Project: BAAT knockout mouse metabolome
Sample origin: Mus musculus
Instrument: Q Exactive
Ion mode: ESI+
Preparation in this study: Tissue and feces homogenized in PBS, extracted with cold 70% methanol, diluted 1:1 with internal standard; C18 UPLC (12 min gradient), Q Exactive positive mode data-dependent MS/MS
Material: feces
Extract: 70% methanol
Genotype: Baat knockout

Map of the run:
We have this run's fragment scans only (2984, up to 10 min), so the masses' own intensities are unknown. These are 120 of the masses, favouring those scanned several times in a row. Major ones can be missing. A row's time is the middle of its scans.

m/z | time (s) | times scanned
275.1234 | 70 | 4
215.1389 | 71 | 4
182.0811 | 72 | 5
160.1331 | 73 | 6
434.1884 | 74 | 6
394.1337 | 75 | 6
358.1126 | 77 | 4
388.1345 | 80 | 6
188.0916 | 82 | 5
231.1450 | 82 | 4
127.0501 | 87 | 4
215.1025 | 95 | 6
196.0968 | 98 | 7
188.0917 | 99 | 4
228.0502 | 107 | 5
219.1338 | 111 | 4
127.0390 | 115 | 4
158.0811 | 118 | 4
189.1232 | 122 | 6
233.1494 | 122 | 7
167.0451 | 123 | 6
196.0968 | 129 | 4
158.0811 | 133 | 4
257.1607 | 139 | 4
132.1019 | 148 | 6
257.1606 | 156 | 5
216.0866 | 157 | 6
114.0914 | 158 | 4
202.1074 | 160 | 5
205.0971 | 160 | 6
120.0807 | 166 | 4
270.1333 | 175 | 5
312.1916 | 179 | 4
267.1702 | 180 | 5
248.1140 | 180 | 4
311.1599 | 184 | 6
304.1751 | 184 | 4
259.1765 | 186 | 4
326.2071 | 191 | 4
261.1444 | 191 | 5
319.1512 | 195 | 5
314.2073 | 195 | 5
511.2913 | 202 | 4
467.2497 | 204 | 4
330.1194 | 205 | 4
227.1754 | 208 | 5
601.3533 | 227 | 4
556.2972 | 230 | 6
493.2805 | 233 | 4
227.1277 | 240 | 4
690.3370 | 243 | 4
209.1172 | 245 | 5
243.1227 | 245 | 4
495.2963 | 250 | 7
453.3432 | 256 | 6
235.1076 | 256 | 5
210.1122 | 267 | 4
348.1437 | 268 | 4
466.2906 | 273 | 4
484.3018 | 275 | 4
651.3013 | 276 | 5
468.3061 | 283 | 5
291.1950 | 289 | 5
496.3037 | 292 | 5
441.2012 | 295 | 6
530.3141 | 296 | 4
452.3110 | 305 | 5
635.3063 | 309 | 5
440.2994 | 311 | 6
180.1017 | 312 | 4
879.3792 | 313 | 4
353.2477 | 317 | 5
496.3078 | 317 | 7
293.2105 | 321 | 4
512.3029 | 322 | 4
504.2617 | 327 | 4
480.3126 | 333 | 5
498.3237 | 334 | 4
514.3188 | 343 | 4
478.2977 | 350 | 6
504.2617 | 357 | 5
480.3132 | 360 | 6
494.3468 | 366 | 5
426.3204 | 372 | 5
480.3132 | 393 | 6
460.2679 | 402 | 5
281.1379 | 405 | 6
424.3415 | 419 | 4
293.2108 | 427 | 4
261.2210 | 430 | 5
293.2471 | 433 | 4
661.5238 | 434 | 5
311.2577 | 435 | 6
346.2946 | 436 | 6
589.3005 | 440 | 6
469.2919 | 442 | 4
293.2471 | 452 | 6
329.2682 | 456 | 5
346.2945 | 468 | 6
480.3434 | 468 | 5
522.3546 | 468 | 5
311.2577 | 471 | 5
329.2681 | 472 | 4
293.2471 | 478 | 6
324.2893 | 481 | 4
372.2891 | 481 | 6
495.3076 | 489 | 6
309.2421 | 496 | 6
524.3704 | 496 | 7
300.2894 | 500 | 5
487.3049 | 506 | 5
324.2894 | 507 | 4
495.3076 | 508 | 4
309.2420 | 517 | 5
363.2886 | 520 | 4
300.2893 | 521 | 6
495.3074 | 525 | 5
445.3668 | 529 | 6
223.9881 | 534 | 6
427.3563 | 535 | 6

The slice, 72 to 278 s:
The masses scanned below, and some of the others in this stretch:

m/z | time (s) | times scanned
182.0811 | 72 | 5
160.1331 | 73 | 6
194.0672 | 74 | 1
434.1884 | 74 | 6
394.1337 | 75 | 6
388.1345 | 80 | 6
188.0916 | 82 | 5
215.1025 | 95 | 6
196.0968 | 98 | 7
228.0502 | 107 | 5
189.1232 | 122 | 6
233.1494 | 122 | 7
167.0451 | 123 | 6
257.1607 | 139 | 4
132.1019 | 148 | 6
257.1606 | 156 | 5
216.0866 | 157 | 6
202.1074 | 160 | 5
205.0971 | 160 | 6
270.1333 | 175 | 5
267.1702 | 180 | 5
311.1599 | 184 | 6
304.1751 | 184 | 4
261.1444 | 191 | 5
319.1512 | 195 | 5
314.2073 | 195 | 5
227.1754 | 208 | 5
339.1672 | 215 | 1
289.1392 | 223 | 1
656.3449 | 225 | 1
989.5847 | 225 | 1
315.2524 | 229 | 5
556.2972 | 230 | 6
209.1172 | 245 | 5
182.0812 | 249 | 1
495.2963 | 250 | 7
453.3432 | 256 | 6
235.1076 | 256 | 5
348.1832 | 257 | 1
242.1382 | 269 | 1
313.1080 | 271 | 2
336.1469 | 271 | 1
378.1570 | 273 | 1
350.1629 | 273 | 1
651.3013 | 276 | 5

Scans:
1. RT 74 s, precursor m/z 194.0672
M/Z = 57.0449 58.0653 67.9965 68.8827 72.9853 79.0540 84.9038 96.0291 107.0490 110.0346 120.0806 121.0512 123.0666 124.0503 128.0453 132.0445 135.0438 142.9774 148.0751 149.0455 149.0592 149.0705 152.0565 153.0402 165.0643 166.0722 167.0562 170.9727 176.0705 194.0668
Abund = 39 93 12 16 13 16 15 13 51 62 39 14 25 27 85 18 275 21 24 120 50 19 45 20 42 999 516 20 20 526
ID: Assigned ions: 167.0562 C6H7N4O2+, 166.0722 C6H8N5O+, 149.0455 C6H5N4O+. Likely formula C7H7N5O2 ([M+H]+, ion C7H8N5O2+).
Structure candidates for C7H7N5O2 [M+H]+, most likely first:
  Cn1c(NC=O)nc2nc[nH]c2c1=O (in silico): 11%
  N-(9-methyl-6-oxo-1H-purin-2-yl)formamide, Cn1cnc2c(=O)[nH]c(NC=O)nc21: 6%
  CN(C=O)c1nc2nc[nH]c2c(=O)[nH]1 (in silico): 5%
  none of these: 78%

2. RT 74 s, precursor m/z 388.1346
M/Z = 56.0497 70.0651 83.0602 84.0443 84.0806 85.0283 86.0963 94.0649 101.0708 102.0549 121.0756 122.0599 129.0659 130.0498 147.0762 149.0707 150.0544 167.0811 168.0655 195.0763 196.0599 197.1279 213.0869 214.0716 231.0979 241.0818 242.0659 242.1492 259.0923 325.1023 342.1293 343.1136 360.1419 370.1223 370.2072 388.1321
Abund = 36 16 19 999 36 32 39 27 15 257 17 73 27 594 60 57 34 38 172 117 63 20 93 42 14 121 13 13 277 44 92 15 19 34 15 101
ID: Fragments: 259.0923 C10H15N2O6+, 241.0818 C10H13N2O5+, 168.0655 C8H10NO3+, 130.0498 C5H8NO3+, 102.0549 C4H8NO2+, 84.0443 C4H6NO+. Ion formula C15H22N3O9+; adduct and structure open.

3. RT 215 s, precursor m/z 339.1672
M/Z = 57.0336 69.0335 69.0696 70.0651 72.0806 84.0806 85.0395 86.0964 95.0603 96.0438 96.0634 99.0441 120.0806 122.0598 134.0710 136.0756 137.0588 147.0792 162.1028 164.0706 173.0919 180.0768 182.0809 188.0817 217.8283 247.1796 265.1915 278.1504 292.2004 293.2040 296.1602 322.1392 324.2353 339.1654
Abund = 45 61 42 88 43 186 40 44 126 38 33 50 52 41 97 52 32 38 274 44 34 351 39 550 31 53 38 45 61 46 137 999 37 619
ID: Formula candidates: C15H23N4O5+ 0.57. The first would be C15H22N4O5 as [M+H]+. Assuming C15H23N4O5+: assigned ions: 322.1392 C15H20N3O5+, 188.0817 C10H10N3O+, 180.0768 C8H10N3O2+.

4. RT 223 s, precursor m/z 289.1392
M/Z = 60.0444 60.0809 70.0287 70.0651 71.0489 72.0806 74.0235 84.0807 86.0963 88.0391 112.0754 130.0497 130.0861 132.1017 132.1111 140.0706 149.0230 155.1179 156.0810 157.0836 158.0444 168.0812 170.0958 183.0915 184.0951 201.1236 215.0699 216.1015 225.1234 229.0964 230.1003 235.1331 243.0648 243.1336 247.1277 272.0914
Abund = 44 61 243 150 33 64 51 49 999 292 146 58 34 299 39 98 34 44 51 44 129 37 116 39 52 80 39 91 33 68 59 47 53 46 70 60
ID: Likely formula C12H20N2O6 ([M+H]+, ion C12H21N2O6+). Class: Carboxylic acids and derivatives.

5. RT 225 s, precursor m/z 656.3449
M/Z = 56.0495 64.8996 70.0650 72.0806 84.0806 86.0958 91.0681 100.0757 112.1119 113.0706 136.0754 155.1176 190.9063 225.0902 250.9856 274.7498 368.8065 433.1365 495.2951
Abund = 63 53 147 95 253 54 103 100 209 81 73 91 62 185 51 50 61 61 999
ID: Low-mass fragments fit 112.1119 C7H14N+, 100.0757 C5H10NO+, 84.0806 C5H10N+, 72.0806 C4H10N+, 70.0650 C4H8N+.

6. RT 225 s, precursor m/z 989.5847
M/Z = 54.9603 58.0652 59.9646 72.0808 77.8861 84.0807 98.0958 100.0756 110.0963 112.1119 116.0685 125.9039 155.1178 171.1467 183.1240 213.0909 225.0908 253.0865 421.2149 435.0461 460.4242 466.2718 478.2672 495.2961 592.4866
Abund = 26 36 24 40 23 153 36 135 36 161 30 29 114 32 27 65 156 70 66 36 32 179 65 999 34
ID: Likely formula C28H38N4O4 ([2M+H]+, ion C56H77N8O8+). Another ion of the same compound would help confirm this.

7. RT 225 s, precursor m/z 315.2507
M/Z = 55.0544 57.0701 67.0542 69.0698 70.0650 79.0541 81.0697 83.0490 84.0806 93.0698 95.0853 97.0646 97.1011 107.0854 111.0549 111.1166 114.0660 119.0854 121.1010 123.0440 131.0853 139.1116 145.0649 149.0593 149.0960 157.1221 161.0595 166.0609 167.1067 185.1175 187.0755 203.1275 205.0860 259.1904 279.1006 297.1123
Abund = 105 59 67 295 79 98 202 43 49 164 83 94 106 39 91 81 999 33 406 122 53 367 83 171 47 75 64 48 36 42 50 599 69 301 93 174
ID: Fragments: 259.1904 C14H27O4+, 203.1275 C10H19O4+, 139.1116 C9H15O+, 69.0698 C5H9+. [M+H]+ of C18H34O4, probably Dibutyl sebacate, CCCCOC(=O)CCCCCCCCC(=O)OCCCC. Class: Fatty Acyls.
Structure candidates for C18H34O4 [M+H]+, most likely first:
  Dibutyl sebacate, CCCCOC(=O)CCCCCCCCC(=O)OCCCC: 78%
  1-O-butyl 10-O-(2-methylpropyl) decanedioate, CCCCOC(=O)CCCCCCCCC(=O)OCC(C)C: 4%
  none of these: 18%

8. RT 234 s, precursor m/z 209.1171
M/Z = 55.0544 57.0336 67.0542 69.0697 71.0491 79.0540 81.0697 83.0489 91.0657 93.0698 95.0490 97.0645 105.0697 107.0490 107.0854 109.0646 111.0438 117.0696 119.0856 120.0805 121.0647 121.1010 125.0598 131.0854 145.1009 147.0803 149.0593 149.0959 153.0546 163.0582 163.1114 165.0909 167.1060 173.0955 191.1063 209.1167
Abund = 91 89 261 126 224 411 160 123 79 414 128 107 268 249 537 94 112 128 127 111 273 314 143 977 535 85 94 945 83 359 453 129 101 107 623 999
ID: Fragments: 149.0959 C10H13O+, 131.0854 C10H11+. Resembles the [M+H-H2O]+ spectrum of Dihydrojasmonic Acid (CCCCCC1C(=O)CCC1CC(=O)O, m/z 195.1380); the precursor differs by +O -H2. That gives C12H17O3+. The formula is firmer than the structure.

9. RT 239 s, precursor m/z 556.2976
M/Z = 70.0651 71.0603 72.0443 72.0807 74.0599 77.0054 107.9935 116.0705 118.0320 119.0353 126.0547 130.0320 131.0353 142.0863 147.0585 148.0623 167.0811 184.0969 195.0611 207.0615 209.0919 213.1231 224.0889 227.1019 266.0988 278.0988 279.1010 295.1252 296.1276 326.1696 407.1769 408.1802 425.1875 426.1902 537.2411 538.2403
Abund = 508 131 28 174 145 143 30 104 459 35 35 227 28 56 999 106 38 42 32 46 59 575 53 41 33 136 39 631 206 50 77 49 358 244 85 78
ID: Assigned product ions: 295.1252 C9H19N4O7+, 213.1231 C10H17N2O3+. Likely formula C25H41N5O9 ([M+H]+, ion C25H42N5O9+).
Structure candidates for C25H41N5O9 [M+H]+, most likely first:
  CC(=O)NC(C(=O)NC(C(=O)NC(C(=O)N1CCCC1C(=O)N1CCCC1C(=O)O)C(C)C)C(C)O)C(C)O (in silico): 14%
  none of these: 86%

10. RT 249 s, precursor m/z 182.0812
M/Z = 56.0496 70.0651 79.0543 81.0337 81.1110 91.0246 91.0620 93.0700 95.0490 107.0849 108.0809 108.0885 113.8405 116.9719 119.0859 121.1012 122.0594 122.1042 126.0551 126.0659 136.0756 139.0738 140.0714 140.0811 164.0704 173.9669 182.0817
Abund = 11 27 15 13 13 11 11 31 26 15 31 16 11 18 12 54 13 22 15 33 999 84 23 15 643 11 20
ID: Assigned product ions: 164.0704 C9H10NO2+, 136.0756 C8H10NO+, 93.0700 C7H9+. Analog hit: 3,4-dihydroxyphenylglycol | OCC(O)c1ccc(O)c(O)c1 | [M+H-H2O]+ | delta +29.0265 | +CH3N. Ion formula C9H12NO3+. The scaffold is a hypothesis.

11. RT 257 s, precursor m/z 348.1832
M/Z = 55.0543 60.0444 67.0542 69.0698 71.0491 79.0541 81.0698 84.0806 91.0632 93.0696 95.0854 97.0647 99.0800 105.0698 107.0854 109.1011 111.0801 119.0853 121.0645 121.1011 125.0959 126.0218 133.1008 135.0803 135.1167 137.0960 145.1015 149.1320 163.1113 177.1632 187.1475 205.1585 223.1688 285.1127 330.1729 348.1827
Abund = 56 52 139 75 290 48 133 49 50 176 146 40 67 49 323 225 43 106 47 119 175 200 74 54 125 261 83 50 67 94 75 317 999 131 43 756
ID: Fragment formulas: 223.1688 C14H23O2+, 205.1585 C14H21O+, 137.0960 C9H13O+, 109.1011 C8H13+, 107.0854 C8H11+, 71.0491 C4H7O+. Likely formula C16H29NO5S ([M+H]+, ion C16H30NO5S+).

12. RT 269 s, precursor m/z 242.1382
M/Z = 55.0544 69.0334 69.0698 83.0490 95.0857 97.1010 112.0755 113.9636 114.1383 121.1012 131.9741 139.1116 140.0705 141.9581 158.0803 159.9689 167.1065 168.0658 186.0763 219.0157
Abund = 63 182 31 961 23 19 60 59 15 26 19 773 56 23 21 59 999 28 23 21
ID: Fragment formulas: 167.1065 C10H15O2+, 139.1116 C9H15O+, 83.0490 C5H7O+. Ion formula C12H20NO4+; adduct and structure open. Class: Carboxylic acids and derivatives.

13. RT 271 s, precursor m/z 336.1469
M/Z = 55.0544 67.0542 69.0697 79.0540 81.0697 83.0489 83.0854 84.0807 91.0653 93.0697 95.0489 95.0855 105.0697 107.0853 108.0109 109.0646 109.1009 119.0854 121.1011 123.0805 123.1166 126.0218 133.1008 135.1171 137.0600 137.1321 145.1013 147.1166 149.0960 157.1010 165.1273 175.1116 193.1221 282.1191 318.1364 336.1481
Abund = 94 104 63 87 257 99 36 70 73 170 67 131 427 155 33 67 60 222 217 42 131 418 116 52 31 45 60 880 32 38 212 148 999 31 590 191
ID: Losses from the precursor: H2O to 318.1364. Peaks explained: 318.1364 C14H24NO5S+, 193.1221 C12H17O2+, 147.1166 C11H15+. Tentative composition C14H26NO6S+.

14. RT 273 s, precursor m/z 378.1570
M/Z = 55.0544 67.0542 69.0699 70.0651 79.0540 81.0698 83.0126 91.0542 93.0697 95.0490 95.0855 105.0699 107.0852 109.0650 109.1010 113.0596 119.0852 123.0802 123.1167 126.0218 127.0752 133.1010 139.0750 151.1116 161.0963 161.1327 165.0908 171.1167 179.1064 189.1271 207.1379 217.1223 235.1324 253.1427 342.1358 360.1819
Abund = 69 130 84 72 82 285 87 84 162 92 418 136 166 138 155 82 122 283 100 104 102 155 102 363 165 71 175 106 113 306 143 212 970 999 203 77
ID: Losses from the precursor: 2 H2O to 342.1358. Formula candidates: C16H28NO7S+ 0.78. Assuming C16H28NO7S+: assigned ions: 253.1427 C14H21O4+, 235.1324 C14H19O3+, 151.1116 C10H15O+, 95.0855 C7H11+.

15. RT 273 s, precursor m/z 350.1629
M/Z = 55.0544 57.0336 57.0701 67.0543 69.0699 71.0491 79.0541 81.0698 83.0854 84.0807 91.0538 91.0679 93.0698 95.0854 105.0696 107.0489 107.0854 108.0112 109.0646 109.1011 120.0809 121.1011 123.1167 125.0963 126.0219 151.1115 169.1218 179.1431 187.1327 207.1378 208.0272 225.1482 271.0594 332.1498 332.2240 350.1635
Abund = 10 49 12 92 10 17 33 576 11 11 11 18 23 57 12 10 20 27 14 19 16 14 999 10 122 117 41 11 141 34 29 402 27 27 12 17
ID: Formula candidates: C15H28NO6S+ 0.83; C17H25N3O3P+ 0.17. The first would be C15H27NO6S as [M+H]+. Assuming C15H28NO6S+: peaks explained: 225.1482 C13H21O3+, 187.1327 C10H19O3+, 151.1115 C10H15O+, 126.0219 C2H8NO3S+, 123.1167 C9H15+, 81.0698 C6H9+.

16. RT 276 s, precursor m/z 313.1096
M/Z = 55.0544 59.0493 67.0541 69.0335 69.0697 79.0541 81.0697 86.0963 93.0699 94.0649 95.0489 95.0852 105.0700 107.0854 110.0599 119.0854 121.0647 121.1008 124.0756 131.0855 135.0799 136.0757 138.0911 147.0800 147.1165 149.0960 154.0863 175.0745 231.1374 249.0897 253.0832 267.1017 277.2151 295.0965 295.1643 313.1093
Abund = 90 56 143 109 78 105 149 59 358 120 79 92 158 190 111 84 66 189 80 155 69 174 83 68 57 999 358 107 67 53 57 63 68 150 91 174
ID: Low-mass fragments fit 149.0960 C10H13O+, 131.0855 C10H11+, 107.0854 C8H11+, 105.0700 C8H9+, 93.0699 C7H9+. Formula candidates: C17H18N2O2P+ 0.48.

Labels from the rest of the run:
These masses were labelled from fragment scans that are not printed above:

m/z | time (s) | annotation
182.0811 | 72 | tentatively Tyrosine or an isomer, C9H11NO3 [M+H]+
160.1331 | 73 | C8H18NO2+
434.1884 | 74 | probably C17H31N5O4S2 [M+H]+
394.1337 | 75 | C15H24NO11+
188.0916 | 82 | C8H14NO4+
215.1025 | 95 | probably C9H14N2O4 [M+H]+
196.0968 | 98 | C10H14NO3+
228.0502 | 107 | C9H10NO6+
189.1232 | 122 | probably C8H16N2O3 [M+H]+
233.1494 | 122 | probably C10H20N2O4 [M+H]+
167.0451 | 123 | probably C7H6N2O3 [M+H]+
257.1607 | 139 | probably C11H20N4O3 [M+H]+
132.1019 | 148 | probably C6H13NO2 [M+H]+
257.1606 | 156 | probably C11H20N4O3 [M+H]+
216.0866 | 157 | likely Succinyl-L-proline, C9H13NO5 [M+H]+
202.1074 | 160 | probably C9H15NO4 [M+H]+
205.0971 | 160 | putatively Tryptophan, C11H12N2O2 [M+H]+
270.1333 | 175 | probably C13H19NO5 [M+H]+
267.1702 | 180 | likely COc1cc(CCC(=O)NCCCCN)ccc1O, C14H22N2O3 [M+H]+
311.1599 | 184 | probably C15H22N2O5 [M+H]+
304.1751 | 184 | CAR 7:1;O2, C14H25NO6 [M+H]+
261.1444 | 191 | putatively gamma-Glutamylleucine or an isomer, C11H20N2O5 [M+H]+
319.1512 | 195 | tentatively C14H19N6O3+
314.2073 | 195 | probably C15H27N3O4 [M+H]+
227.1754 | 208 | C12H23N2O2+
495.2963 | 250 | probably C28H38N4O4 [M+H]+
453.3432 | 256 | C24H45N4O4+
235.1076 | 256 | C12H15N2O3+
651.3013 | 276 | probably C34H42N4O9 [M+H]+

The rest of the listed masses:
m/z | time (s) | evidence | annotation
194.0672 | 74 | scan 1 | probably C7H7N5O2 [M+H]+
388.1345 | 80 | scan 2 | C15H22N3O9+
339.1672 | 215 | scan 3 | unknown
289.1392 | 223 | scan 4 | probably C12H20N2O6 [M+H]+
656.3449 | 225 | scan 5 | unknown
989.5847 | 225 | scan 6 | probably C28H38N4O4 [2M+H]+
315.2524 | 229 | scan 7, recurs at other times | likely Dibutyl sebacate, C18H34O4 [M+H]+, usually a lab contaminant (perhaps background, or a peak's tail)
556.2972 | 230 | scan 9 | probably C25H41N5O9 [M+H]+
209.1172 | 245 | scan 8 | C12H17O3+
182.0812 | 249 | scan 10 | C9H12NO3+
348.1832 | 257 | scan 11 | probably C16H29NO5S [M+H]+
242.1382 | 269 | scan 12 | C12H20NO4+
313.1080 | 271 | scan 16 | unknown
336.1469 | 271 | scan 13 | tentatively C14H26NO6S+
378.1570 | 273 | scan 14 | unknown
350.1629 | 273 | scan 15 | unknown